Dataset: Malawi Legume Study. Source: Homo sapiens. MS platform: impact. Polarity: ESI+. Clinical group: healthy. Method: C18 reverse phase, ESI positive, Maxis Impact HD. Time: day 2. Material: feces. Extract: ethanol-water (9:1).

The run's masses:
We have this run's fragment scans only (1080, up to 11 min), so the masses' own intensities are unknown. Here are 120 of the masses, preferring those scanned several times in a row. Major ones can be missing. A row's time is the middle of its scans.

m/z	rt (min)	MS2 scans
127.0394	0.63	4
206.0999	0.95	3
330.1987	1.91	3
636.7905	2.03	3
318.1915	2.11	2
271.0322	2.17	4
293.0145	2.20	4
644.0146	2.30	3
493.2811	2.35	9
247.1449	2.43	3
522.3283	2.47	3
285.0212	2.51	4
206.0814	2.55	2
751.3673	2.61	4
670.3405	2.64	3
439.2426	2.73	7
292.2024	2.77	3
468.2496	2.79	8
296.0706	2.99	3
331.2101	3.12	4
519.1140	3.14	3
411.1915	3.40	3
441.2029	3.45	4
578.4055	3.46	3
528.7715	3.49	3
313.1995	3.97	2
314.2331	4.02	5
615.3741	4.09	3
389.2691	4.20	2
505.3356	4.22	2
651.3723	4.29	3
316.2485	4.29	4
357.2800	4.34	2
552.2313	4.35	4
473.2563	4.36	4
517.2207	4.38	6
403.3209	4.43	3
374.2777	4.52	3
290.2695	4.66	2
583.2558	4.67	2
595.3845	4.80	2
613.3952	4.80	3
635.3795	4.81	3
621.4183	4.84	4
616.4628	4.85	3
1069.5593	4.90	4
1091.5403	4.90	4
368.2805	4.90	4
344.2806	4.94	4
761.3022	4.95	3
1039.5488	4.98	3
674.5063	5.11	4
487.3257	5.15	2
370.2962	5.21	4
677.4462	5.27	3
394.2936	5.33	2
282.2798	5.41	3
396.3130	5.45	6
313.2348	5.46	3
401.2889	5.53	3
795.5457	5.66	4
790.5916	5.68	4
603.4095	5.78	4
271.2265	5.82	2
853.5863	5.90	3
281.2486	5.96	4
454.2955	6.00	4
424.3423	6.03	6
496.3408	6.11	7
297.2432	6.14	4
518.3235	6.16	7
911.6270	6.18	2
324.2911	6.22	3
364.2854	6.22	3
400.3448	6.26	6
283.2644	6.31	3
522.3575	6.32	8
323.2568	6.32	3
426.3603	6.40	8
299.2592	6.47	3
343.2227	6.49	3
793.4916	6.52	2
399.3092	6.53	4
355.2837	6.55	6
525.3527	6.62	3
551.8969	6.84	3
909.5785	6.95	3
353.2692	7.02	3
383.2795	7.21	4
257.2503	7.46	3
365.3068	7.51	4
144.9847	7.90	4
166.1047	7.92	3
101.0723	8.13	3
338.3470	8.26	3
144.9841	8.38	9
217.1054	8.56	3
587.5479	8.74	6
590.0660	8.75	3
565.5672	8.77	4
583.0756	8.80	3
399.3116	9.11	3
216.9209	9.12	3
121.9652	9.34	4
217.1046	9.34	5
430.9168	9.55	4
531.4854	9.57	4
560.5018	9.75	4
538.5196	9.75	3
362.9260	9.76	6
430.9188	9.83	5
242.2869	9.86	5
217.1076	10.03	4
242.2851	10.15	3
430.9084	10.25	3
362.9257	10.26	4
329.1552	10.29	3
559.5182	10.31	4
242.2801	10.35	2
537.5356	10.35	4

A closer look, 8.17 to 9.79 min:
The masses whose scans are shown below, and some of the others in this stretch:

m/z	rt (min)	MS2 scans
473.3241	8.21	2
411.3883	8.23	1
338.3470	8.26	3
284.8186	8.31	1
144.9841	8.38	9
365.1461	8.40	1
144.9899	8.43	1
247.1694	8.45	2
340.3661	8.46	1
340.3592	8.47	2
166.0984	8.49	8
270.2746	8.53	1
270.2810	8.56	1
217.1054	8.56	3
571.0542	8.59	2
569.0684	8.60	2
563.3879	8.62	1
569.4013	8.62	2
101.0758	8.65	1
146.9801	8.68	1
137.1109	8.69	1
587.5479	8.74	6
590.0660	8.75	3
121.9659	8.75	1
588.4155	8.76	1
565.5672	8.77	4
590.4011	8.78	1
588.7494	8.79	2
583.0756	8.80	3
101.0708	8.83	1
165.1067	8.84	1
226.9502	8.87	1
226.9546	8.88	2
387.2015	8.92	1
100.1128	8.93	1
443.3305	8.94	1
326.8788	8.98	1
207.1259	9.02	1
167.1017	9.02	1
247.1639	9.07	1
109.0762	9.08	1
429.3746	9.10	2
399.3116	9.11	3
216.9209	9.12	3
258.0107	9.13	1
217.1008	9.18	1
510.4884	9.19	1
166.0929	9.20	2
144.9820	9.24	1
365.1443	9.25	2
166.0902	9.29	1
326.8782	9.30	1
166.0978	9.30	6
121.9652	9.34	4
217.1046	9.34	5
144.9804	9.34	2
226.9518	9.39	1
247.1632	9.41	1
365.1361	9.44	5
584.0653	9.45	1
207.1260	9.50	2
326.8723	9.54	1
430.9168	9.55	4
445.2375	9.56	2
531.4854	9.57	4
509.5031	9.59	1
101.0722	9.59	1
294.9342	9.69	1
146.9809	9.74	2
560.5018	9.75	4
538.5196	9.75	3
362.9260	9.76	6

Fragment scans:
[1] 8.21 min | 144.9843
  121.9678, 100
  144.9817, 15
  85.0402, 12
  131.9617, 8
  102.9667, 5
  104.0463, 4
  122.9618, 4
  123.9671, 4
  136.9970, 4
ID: Best ion formula, uncertain: C5H2N2NaS+. A better scan would help confirm this. Much of the strong signal is not assigned to this ion.

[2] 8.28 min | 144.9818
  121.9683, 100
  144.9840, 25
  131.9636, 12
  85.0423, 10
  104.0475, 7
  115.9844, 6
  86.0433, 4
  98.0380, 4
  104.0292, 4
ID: Best ion formula, uncertain: C2H7ClO3P+. A better scan would help confirm this. Much of the strong signal is not assigned to this ion.

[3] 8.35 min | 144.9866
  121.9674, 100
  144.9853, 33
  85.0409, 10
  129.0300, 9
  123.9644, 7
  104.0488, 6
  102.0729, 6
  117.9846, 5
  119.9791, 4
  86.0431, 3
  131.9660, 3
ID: Likely inorganic or metal-containing ion.

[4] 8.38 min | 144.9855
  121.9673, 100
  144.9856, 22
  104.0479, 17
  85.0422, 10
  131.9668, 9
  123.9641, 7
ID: Likely inorganic or metal-containing ion.

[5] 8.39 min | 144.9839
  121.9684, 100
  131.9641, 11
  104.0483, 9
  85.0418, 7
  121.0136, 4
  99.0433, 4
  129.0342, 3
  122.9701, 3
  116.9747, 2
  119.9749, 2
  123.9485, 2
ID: Best ion formula, uncertain: C5H2N2NaS+. A better scan would help confirm this. Much of the strong signal is not assigned to this ion.

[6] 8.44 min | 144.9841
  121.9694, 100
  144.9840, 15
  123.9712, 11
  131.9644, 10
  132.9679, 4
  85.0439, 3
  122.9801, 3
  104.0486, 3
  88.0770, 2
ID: Best ion formula, uncertain: C5H2N2NaS+. A better scan would help confirm this. Much of the strong signal is not assigned to this ion.

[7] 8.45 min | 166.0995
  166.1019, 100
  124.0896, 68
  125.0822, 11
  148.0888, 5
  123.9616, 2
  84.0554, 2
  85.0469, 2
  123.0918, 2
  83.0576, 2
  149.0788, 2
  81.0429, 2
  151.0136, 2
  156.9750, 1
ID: Losses from the precursor: C2H2O to 124.0896. Ranked ion formulas (unconfirmed): C6H17NO2P+, score 0.13. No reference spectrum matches.

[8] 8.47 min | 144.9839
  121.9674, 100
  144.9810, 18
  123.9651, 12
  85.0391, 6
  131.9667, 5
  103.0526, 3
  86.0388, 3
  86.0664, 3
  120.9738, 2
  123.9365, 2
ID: Likely inorganic or metal-containing ion.

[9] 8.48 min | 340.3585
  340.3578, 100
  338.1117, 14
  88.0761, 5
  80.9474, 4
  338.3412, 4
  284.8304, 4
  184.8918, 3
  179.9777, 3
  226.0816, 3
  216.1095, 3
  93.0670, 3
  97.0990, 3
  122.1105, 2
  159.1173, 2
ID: Best ion formula, uncertain: C22H46NO+. A better scan would help confirm this.

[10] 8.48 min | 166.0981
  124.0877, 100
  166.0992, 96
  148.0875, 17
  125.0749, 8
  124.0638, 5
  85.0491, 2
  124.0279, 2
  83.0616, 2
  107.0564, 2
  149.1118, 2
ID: Losses from the precursor: H2O to 148.0875, C2H2O to 124.0877. Ranked ion formulas (unconfirmed): C8H12N3O+, score 0.84. The first would be C8H11N3O as [M+H]+. Assuming C8H12N3O+: fragments: 148.0875 C8H10N3+, 124.0877 C6H10N3+. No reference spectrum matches.

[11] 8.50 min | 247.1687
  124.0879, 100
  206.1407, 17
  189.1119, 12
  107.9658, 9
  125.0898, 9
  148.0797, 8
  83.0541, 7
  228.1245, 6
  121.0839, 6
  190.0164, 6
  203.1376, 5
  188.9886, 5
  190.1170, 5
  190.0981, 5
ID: Composition C12H19N6+; not identified further. A better scan would help confirm this.
Assigned peaks:
124.0879 = C6H10N3+
206.1407 = C10H16N5+

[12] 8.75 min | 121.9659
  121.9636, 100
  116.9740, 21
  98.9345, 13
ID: Likely inorganic or metal-containing ion.

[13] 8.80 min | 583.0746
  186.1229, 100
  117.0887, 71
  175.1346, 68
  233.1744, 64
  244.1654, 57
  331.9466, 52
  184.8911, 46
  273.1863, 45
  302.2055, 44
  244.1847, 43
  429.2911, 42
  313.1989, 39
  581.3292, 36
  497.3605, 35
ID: Likely inorganic or metal-containing ion. A better scan would help confirm this.

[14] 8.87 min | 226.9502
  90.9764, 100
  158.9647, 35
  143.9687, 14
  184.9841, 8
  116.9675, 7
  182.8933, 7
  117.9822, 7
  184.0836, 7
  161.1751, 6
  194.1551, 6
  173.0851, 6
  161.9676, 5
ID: Likely salt cluster ion.

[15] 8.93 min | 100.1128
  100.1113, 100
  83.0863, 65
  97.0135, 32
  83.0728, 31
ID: Composition C6H14N+; not identified further.
Assigned peaks:
83.0863 = C6H11+
100.1113 = C6H14N+ precursor

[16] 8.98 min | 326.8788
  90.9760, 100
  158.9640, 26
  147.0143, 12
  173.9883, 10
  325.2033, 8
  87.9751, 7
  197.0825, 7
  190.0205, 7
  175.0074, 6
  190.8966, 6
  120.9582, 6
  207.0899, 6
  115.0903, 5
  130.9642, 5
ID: Likely inorganic or metal-containing ion. A better scan would help confirm this.

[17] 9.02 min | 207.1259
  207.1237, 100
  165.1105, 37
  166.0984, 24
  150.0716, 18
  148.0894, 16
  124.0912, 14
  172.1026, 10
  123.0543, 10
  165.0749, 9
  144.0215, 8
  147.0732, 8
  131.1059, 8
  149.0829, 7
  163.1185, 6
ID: Best ion formula, uncertain: C10H15N4O+. A better scan would help confirm this.

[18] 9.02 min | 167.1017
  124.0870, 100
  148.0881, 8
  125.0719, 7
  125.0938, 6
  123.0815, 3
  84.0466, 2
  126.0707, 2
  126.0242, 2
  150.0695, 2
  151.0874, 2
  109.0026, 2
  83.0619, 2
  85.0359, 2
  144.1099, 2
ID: Ion C8H12N3O+, likely [M+H]+ of C8H11N3O; structure open. Class: Organonitrogen compounds. The selected precursor is its M+1 isotope peak.

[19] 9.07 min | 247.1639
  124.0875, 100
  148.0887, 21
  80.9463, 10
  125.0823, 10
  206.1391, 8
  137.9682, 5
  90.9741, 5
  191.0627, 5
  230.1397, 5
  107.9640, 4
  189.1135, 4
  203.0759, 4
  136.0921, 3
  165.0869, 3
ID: The ion at 124.0875 would be the monomer if this is a proton-bound dimer. Ranked ion formulas (unconfirmed): C11H23N2O4+, score 0.60. Assuming C11H23N2O4+: assigned product ions: 230.1397 C11H20NO4+, 206.1391 C9H20NO4+. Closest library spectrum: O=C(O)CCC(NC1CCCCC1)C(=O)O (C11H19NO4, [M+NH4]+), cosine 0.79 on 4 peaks; too weak to name it.

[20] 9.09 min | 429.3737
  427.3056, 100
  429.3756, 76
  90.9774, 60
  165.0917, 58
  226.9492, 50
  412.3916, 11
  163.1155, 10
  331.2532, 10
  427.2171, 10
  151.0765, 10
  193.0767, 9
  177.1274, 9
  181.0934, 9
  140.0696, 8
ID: Composition C29H49O2+; not identified further. A better scan would help confirm this.

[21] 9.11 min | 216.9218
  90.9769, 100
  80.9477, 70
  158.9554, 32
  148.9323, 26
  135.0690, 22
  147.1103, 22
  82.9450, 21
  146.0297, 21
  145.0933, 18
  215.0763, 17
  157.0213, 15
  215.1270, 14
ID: Probably not a sample metabolite as such: salt cluster ion, C2O2ClF3Na3+. A better scan would help confirm this.

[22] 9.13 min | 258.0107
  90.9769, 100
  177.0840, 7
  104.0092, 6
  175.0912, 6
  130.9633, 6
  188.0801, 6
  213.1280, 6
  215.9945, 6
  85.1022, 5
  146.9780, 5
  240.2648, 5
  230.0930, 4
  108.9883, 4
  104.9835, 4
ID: Likely inorganic or metal-containing ion. A better scan would help confirm this.

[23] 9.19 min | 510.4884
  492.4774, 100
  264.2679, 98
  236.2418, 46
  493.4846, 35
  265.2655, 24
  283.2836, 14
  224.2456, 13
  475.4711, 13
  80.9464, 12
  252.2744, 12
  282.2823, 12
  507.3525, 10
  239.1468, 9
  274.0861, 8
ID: Cer 18:1;O2/14:0, C32H63NO3, [M+H]+; ceramide by its class-specific fragments.
Assigned peaks:
264.2679 = C18H34N+
492.4774 = C32H62NO2+

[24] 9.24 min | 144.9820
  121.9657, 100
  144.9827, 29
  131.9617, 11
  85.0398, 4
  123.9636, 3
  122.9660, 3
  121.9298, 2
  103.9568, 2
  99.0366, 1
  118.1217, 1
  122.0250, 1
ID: Likely inorganic or metal-containing ion.

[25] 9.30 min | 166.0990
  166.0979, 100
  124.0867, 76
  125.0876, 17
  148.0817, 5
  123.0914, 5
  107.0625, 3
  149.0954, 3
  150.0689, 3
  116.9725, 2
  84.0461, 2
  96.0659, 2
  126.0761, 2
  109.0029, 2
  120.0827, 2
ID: Ion C8H12N3O+, likely [M+H]+ of C8H11N3O; structure open. A better scan would help confirm this.
Assigned peaks:
123.0914 = C7H11N2+
124.0867 = C6H10N3+
166.0979 = C8H12N3O+ precursor
Ranked candidates for C8H11N3O [M+H]+:
N-(2,5-dimethylpyrimidin-4-yl)acetamide, CC(=O)Nc1nc(C)ncc1C (in silico), p=0.07
CC(=O)Nc1cnc(C)nc1C (in silico), p=0.03
CC(=O)Nc1nc(C)cnc1C (in silico), p=0.03
not listed, p=0.87

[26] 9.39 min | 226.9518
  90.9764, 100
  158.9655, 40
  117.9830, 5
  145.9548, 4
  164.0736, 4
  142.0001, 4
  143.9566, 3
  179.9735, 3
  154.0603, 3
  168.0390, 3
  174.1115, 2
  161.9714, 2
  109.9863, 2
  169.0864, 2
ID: Likely salt cluster ion.

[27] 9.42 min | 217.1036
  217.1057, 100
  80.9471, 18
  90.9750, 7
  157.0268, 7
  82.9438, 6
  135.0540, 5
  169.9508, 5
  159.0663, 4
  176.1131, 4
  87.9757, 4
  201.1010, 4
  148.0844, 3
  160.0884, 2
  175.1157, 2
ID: Likely inorganic or metal-containing ion. A better scan would help confirm this.

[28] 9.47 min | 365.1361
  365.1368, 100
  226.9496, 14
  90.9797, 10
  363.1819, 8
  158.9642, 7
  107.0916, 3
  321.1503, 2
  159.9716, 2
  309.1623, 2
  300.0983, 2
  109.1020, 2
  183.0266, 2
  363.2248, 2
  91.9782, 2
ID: Best ion formula, uncertain: C20H22NaO5+. A better scan would help confirm this.

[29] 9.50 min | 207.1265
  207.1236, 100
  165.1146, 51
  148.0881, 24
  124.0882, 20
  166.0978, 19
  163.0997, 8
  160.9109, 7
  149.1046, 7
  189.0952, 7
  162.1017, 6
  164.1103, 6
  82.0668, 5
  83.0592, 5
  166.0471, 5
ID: Composition C10H15N4O+; not identified further.

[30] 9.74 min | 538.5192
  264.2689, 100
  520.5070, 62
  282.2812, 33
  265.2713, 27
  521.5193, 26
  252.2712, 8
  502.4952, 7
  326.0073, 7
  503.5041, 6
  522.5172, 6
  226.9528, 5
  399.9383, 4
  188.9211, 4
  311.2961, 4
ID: Level 3: Cer 18:1;O2/16:0 | C34H67NO3 | [M+H]+.
Assigned peaks:
264.2689 = C18H34N+
282.2812 = C18H36NO+
311.2961 = C20H39O2+
502.4952 = C34H64NO+
520.5070 = C34H66NO2+

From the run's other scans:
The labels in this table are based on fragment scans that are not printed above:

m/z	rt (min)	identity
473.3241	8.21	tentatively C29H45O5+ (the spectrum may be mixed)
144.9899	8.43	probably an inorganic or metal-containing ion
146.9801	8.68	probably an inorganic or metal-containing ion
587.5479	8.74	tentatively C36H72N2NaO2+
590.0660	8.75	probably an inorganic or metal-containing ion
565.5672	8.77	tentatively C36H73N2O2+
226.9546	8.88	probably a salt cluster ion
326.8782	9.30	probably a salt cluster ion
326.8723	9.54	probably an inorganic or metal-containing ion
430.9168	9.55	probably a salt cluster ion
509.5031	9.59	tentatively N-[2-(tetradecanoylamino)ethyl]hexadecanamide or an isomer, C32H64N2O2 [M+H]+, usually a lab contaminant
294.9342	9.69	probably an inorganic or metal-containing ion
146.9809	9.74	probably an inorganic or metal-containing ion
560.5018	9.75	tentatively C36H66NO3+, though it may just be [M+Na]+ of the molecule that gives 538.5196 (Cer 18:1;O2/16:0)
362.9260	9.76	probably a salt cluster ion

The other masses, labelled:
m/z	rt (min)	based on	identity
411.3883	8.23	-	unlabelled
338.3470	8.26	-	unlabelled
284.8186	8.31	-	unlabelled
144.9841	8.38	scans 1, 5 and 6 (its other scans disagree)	tentatively C5H2N2NaS+ (the spectrum may be mixed)
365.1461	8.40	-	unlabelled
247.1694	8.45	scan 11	probably C12H19N6+
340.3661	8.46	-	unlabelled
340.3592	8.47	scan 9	tentatively C22H46NO+
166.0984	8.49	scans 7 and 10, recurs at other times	unlabelled (perhaps background, or a peak's tail)
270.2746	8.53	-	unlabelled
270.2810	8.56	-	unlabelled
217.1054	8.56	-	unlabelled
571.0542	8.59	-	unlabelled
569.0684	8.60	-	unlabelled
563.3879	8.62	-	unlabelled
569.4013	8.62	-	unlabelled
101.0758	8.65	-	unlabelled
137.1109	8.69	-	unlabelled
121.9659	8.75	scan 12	probably an inorganic or metal-containing ion
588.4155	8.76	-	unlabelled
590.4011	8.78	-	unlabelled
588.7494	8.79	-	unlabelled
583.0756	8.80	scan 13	probably an inorganic or metal-containing ion
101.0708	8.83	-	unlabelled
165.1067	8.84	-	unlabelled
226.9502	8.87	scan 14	probably a salt cluster ion
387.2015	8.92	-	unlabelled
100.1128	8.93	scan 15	C6H14N+
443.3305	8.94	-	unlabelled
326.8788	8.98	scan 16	probably an inorganic or metal-containing ion
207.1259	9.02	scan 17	tentatively C10H15N4O+
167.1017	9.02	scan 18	perhaps an isotope peak of C8H12N3O+
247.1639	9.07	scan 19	unlabelled
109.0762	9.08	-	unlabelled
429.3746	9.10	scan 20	probably C29H49O2+
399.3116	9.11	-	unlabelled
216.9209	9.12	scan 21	probably a salt cluster ion
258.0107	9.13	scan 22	probably an inorganic or metal-containing ion
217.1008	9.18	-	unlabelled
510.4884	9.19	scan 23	Cer 18:1;O2/14:0, C32H63NO3 [M+H]+
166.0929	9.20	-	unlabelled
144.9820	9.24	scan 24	probably an inorganic or metal-containing ion
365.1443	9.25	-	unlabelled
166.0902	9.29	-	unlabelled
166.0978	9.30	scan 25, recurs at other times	probably C8H11N3O [M+H]+ (perhaps background, or a peak's tail)
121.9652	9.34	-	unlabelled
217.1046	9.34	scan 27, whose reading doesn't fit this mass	unlabelled
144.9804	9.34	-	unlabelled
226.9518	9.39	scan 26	probably a salt cluster ion
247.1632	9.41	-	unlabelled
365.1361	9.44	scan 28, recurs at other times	tentatively C20H22NaO5+ (perhaps background, or a peak's tail)
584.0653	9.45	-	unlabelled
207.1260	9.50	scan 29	probably C10H15N4O+
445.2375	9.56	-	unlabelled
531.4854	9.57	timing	probably [M+Na]+ of the molecule that gives 509.5031 (C32H64N2O2), usually a lab contaminant
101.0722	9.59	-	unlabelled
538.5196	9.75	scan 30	Cer 18:1;O2/16:0, C34H67NO3 [M+H]+

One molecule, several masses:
- At 9.59 min, 2 masses probably come from one molecule, tentatively N-[2-(tetradecanoylamino)ethyl]hexadecanamide or an isomer (C32H64N2O2), usually a lab contaminant: 509.5031 [M+H]+ and 531.4854 [M+Na]+.